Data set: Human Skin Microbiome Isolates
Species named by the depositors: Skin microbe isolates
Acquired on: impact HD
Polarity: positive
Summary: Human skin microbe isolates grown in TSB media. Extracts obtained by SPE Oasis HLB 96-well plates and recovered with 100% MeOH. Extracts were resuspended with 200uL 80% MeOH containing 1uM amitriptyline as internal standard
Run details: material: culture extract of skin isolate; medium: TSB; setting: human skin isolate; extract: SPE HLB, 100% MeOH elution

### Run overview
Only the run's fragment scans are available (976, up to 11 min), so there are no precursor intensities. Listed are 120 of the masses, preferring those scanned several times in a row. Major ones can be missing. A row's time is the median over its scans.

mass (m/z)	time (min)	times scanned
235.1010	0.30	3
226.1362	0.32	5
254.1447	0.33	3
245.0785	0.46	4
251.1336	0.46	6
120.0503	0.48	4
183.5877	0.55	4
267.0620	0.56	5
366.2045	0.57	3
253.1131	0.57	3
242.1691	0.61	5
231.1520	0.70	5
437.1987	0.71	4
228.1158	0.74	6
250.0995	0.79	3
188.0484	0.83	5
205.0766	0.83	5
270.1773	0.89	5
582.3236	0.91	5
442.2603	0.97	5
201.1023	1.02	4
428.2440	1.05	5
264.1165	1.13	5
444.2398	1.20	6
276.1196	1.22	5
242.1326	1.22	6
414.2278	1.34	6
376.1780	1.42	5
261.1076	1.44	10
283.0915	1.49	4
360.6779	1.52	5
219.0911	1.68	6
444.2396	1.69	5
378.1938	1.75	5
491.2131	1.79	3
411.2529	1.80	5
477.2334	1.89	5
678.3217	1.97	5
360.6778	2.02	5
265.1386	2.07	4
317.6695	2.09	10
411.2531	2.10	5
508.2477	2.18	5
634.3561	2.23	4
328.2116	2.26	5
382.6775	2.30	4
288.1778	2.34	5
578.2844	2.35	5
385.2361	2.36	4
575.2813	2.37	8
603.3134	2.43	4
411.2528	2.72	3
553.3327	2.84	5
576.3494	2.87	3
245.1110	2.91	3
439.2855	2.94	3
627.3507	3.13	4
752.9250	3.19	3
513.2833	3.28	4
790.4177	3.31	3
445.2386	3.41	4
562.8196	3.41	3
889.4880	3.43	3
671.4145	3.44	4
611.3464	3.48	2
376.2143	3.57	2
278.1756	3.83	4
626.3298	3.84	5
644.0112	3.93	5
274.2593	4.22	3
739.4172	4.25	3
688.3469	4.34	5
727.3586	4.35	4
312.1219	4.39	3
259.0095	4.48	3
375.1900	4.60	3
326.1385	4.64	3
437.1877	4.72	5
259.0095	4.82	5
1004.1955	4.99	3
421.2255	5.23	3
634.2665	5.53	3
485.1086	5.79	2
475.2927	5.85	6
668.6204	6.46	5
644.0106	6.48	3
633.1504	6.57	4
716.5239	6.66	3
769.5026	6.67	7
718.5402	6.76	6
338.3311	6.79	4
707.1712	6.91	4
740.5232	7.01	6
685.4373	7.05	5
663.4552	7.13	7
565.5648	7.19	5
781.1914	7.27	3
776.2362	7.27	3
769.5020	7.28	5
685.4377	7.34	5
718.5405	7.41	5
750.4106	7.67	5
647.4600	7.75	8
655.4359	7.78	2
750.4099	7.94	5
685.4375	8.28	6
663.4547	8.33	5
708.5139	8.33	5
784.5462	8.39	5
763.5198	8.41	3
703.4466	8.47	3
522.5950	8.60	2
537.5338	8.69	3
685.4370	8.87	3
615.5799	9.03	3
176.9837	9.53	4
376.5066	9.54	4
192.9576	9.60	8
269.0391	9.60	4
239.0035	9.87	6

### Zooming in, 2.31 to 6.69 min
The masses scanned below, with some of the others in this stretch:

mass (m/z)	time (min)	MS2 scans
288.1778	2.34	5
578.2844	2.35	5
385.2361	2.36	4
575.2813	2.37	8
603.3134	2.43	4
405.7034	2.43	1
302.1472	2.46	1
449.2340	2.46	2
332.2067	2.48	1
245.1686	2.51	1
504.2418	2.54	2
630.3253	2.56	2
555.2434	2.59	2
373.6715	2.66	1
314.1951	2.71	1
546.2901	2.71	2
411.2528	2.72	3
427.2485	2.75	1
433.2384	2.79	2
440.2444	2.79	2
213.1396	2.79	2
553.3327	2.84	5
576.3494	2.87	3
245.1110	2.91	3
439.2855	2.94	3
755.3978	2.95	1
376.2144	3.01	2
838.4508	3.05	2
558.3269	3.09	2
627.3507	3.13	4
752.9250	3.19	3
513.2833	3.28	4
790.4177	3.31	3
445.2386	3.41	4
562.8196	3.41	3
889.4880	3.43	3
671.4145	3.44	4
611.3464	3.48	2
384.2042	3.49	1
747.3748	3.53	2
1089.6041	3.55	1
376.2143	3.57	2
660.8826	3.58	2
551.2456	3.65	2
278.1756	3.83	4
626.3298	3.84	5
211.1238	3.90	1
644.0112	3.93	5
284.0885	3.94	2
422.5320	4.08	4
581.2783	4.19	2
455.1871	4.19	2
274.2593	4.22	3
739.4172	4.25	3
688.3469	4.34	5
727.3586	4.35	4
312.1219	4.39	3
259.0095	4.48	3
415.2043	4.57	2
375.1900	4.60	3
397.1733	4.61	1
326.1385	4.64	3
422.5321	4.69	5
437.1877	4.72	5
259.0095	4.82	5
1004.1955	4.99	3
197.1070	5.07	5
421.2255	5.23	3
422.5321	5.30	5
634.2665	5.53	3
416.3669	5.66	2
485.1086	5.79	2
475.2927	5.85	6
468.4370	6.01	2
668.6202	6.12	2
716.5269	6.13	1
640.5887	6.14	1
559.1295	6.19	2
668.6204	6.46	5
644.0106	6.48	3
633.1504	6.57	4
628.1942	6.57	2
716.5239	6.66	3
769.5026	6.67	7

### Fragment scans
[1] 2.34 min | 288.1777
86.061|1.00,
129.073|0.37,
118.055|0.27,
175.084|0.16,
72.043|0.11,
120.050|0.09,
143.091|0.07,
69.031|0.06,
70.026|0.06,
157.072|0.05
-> Likely magnesium adduct ion: MgC11H26N3O4+.

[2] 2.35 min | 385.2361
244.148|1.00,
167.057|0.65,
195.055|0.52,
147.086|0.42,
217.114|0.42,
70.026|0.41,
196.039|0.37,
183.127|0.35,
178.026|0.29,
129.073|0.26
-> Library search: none. No formula scored well.

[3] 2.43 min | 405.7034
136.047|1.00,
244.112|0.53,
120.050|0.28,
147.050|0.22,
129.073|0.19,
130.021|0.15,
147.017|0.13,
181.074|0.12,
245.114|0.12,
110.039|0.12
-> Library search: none. No formula scored well.

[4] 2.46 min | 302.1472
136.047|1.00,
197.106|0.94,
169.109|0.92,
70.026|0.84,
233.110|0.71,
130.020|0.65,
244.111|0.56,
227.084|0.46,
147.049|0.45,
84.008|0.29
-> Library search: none. No formula scored well. By mass alone: 84.008 C3H2NO2+.

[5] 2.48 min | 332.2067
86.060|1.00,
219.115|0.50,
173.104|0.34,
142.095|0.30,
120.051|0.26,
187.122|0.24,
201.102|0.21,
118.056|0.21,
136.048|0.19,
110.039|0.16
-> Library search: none. No formula scored well. By mass alone: 86.060 C4H8NO+.

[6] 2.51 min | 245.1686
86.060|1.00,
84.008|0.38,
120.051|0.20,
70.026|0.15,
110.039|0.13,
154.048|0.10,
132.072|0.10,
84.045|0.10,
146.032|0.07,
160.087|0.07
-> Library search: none. No formula scored well. By mass alone: 86.060 C4H8NO+, 84.045 C4H6NO+.

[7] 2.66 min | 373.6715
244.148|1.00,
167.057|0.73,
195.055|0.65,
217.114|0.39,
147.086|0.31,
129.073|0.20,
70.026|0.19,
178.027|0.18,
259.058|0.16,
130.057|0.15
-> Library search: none. No formula scored well.

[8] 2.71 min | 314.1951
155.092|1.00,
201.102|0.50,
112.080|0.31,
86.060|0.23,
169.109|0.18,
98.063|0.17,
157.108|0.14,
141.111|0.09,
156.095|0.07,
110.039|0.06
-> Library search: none. No formula scored well. By mass alone: 157.108 C6H13N4O+, 86.060 C4H8NO+.

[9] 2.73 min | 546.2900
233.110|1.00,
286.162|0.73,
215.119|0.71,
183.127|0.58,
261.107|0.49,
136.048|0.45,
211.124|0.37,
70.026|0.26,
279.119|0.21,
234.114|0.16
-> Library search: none. No formula scored well.

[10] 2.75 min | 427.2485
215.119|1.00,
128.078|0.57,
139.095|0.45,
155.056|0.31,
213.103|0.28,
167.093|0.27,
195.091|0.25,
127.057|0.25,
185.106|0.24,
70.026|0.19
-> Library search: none. No formula scored well.

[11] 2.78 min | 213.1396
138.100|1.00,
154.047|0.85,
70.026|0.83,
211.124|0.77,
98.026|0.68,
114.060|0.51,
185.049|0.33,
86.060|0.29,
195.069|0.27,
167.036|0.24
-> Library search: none. No formula scored well.

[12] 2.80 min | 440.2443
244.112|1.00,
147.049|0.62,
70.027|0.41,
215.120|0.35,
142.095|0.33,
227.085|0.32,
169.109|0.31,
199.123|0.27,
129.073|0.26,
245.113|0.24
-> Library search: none. No formula scored well.

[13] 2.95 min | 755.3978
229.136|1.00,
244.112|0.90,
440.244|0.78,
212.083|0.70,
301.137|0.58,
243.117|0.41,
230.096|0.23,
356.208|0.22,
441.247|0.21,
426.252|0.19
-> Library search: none. No formula scored well.

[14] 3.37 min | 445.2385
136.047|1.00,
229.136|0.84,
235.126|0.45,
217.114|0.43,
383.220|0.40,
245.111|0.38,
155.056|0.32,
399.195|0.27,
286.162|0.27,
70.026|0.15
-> Likely magnesium adduct ion: MgC17H38N2O8Na+.

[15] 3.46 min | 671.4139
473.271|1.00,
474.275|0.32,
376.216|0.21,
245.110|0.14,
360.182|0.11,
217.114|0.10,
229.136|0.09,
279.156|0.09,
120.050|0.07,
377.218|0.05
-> Ion formula probably C35H55N6O7+. This spectrum alone may not be enough to confirm it.
Assigned peaks: 473.271: C20H37N6O7+; 376.216: C24H28N2O2+•; 360.182: C21H22N5O+

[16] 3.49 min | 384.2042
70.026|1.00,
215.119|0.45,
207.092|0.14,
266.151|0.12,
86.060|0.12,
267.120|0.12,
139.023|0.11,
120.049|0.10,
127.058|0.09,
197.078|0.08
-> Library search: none. No formula scored well. By mass alone: 86.060 C4H8NO+.

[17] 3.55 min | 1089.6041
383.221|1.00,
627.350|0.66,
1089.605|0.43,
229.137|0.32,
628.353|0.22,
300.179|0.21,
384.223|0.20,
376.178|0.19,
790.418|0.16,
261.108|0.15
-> Ion formula probably C55H81N10O13+. This spectrum alone may not be enough to confirm it.
Assigned peaks: 1089.605: precursor; 383.221: C24H31O4+; 300.179: C13H24N4O4+•; 261.108: C10H17N2O6+

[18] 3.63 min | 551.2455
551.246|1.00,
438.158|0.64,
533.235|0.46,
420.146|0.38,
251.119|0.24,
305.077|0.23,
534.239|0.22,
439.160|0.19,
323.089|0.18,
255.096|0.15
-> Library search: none. No formula scored well. Precursor loses H2O to 533.235.

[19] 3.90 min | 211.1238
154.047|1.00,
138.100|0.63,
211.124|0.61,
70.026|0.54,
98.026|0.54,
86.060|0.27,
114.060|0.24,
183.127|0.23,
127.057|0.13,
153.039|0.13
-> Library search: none. No formula scored well. Precursor loses CO to 183.127.

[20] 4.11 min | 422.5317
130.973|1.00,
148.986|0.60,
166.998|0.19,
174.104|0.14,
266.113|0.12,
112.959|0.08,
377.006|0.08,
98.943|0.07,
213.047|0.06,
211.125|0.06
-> Likely inorganic or metal-containing ion.

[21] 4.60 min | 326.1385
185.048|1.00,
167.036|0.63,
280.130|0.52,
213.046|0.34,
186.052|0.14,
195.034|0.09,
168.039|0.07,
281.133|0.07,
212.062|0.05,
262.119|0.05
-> Likely formula C19H19NO4 ([M+H]+, ion C19H20NO4+).

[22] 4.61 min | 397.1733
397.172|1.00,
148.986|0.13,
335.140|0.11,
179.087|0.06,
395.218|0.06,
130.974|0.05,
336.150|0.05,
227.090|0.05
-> Ion formula probably C20H26N2NaO5+. A better scan would help confirm this.

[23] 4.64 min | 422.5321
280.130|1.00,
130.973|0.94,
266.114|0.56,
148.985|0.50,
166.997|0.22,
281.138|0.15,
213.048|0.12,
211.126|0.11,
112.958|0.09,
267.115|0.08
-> Likely inorganic or metal-containing ion. A better scan would help confirm this.

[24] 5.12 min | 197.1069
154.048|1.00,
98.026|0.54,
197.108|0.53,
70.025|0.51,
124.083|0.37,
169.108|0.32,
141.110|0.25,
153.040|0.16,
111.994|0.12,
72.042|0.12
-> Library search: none. No formula scored well.

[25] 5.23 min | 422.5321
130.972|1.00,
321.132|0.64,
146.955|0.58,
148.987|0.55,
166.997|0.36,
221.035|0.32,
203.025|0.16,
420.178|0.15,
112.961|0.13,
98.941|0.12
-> Likely inorganic or metal-containing ion. A better scan would help confirm this.

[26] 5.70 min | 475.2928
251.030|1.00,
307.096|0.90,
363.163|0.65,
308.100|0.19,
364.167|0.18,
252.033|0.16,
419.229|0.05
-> Ion formula probably C26H35N8O+. This ion alone may not settle the call. Some main peaks are unassigned, so the spectrum may be mixed.

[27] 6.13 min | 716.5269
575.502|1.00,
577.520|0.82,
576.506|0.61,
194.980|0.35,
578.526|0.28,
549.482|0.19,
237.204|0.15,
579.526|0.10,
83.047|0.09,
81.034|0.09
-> [M+H]+ of PE 34:2, C39H74NO8P (rule-based lipid annotation).
Assigned peaks: 577.520: C37H69O4+; 575.502: C37H67O4+; 81.034: C5H5O+

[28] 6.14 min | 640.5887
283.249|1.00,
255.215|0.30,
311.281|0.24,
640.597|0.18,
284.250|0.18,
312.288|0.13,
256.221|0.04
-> Ion formula probably C39H78NO5+.

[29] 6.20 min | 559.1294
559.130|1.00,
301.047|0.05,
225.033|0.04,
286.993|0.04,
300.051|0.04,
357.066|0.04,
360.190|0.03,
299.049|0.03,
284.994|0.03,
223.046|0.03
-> Ion formula probably C26H25ClN6NaO3S+. A better scan would help confirm this.
Ranked candidates for C26H25ClN6O3S [M+Na]+: N#CCCN(C1CCCC1)S(=O)(=O)c1ccc(Nc2ncc3c(n2)-c2ccc(Cl)cc2NC(=O)C3)cc1, p=0.08; [C-]#[N+]CCN(C1CCCC1)S(=O)(=O)c1ccc(Nc2ncc3c(n2)-c2ccc(Cl)cc2NC(=O)C3)cc1, p=0.03; none of these, p=0.89
Assigned peaks: 559.130: precursor; 223.046: C6H9ClN6Na+

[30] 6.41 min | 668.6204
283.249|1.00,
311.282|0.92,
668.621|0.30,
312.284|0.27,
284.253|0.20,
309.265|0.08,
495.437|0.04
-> Ion formula probably C41H82NO5+. A better scan would help confirm this.

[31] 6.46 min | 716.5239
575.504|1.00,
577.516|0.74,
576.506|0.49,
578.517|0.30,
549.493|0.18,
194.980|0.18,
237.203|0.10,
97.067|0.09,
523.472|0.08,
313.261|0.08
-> [M+H]+ of PE 34:2, C39H74NO8P (rule-based lipid annotation).
Assigned peaks: 575.504: C37H67O4+; 523.472: C33H63O4+

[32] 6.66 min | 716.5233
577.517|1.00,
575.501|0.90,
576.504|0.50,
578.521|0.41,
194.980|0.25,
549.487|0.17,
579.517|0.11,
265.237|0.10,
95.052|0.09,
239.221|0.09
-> PE 34:2, C39H74NO8P, [M+H]+; phosphatidylethanolamine by its class-specific fragments.
Assigned peaks: 577.517: C37H69O4+; 549.487: C35H65O4+

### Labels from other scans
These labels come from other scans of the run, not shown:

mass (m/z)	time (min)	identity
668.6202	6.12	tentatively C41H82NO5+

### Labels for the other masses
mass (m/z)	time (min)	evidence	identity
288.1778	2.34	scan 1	probably a magnesium adduct ion
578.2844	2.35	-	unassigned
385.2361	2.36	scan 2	unassigned
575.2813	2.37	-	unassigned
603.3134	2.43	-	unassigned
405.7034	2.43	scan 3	unassigned
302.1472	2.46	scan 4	unassigned
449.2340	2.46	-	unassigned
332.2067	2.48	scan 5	unassigned
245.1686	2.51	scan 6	unassigned
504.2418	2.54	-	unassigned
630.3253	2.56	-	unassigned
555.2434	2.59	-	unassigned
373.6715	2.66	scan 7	unassigned
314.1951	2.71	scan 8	unassigned
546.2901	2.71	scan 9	unassigned
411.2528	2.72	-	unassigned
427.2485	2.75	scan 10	unassigned
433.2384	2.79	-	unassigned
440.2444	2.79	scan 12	unassigned
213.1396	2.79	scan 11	unassigned
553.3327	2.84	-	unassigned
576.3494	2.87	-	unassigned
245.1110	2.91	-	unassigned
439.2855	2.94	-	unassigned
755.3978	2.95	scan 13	unassigned
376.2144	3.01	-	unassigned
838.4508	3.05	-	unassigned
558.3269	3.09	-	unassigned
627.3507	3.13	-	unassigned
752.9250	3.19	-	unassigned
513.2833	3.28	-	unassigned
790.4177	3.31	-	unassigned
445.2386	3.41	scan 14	probably a magnesium adduct ion
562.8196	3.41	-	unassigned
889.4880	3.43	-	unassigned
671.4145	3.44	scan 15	tentatively C35H55N6O7+
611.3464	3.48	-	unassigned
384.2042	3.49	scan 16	unassigned
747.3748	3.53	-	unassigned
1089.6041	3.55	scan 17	tentatively C55H81N10O13+
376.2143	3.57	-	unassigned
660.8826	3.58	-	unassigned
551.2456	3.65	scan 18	unassigned
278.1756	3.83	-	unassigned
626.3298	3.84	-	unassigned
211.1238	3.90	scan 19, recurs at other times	unassigned (perhaps background, or a peak's tail)
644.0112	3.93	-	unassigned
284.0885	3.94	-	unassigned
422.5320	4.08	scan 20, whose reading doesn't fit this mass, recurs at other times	unassigned (perhaps background, or a peak's tail)
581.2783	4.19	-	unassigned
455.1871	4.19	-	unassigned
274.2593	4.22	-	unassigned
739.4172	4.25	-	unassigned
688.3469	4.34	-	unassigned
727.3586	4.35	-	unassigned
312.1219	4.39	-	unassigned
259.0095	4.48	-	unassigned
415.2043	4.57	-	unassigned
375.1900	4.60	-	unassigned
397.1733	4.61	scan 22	tentatively C20H26N2NaO5+
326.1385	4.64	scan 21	probably C19H19NO4 [M+H]+
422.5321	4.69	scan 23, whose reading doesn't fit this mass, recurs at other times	unassigned (perhaps background, or a peak's tail)
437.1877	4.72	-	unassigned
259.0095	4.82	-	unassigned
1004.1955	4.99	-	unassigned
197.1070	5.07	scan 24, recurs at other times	unassigned (perhaps background, or a peak's tail)
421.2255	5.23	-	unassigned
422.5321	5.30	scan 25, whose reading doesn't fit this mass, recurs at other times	unassigned (perhaps background, or a peak's tail)
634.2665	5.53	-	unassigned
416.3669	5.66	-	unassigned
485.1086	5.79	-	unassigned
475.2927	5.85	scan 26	tentatively C26H35N8O+ (the spectrum may be mixed)
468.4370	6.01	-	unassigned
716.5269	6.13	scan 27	PE 34:2, C39H74NO8P [M+H]+
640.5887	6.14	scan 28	tentatively C39H78NO5+
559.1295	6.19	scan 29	tentatively C26H25ClN6NaO3S+
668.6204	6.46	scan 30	tentatively C41H82NO5+
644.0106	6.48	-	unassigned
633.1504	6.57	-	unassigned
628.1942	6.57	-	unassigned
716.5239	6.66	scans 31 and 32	PE 34:2, C39H74NO8P [M+H]+
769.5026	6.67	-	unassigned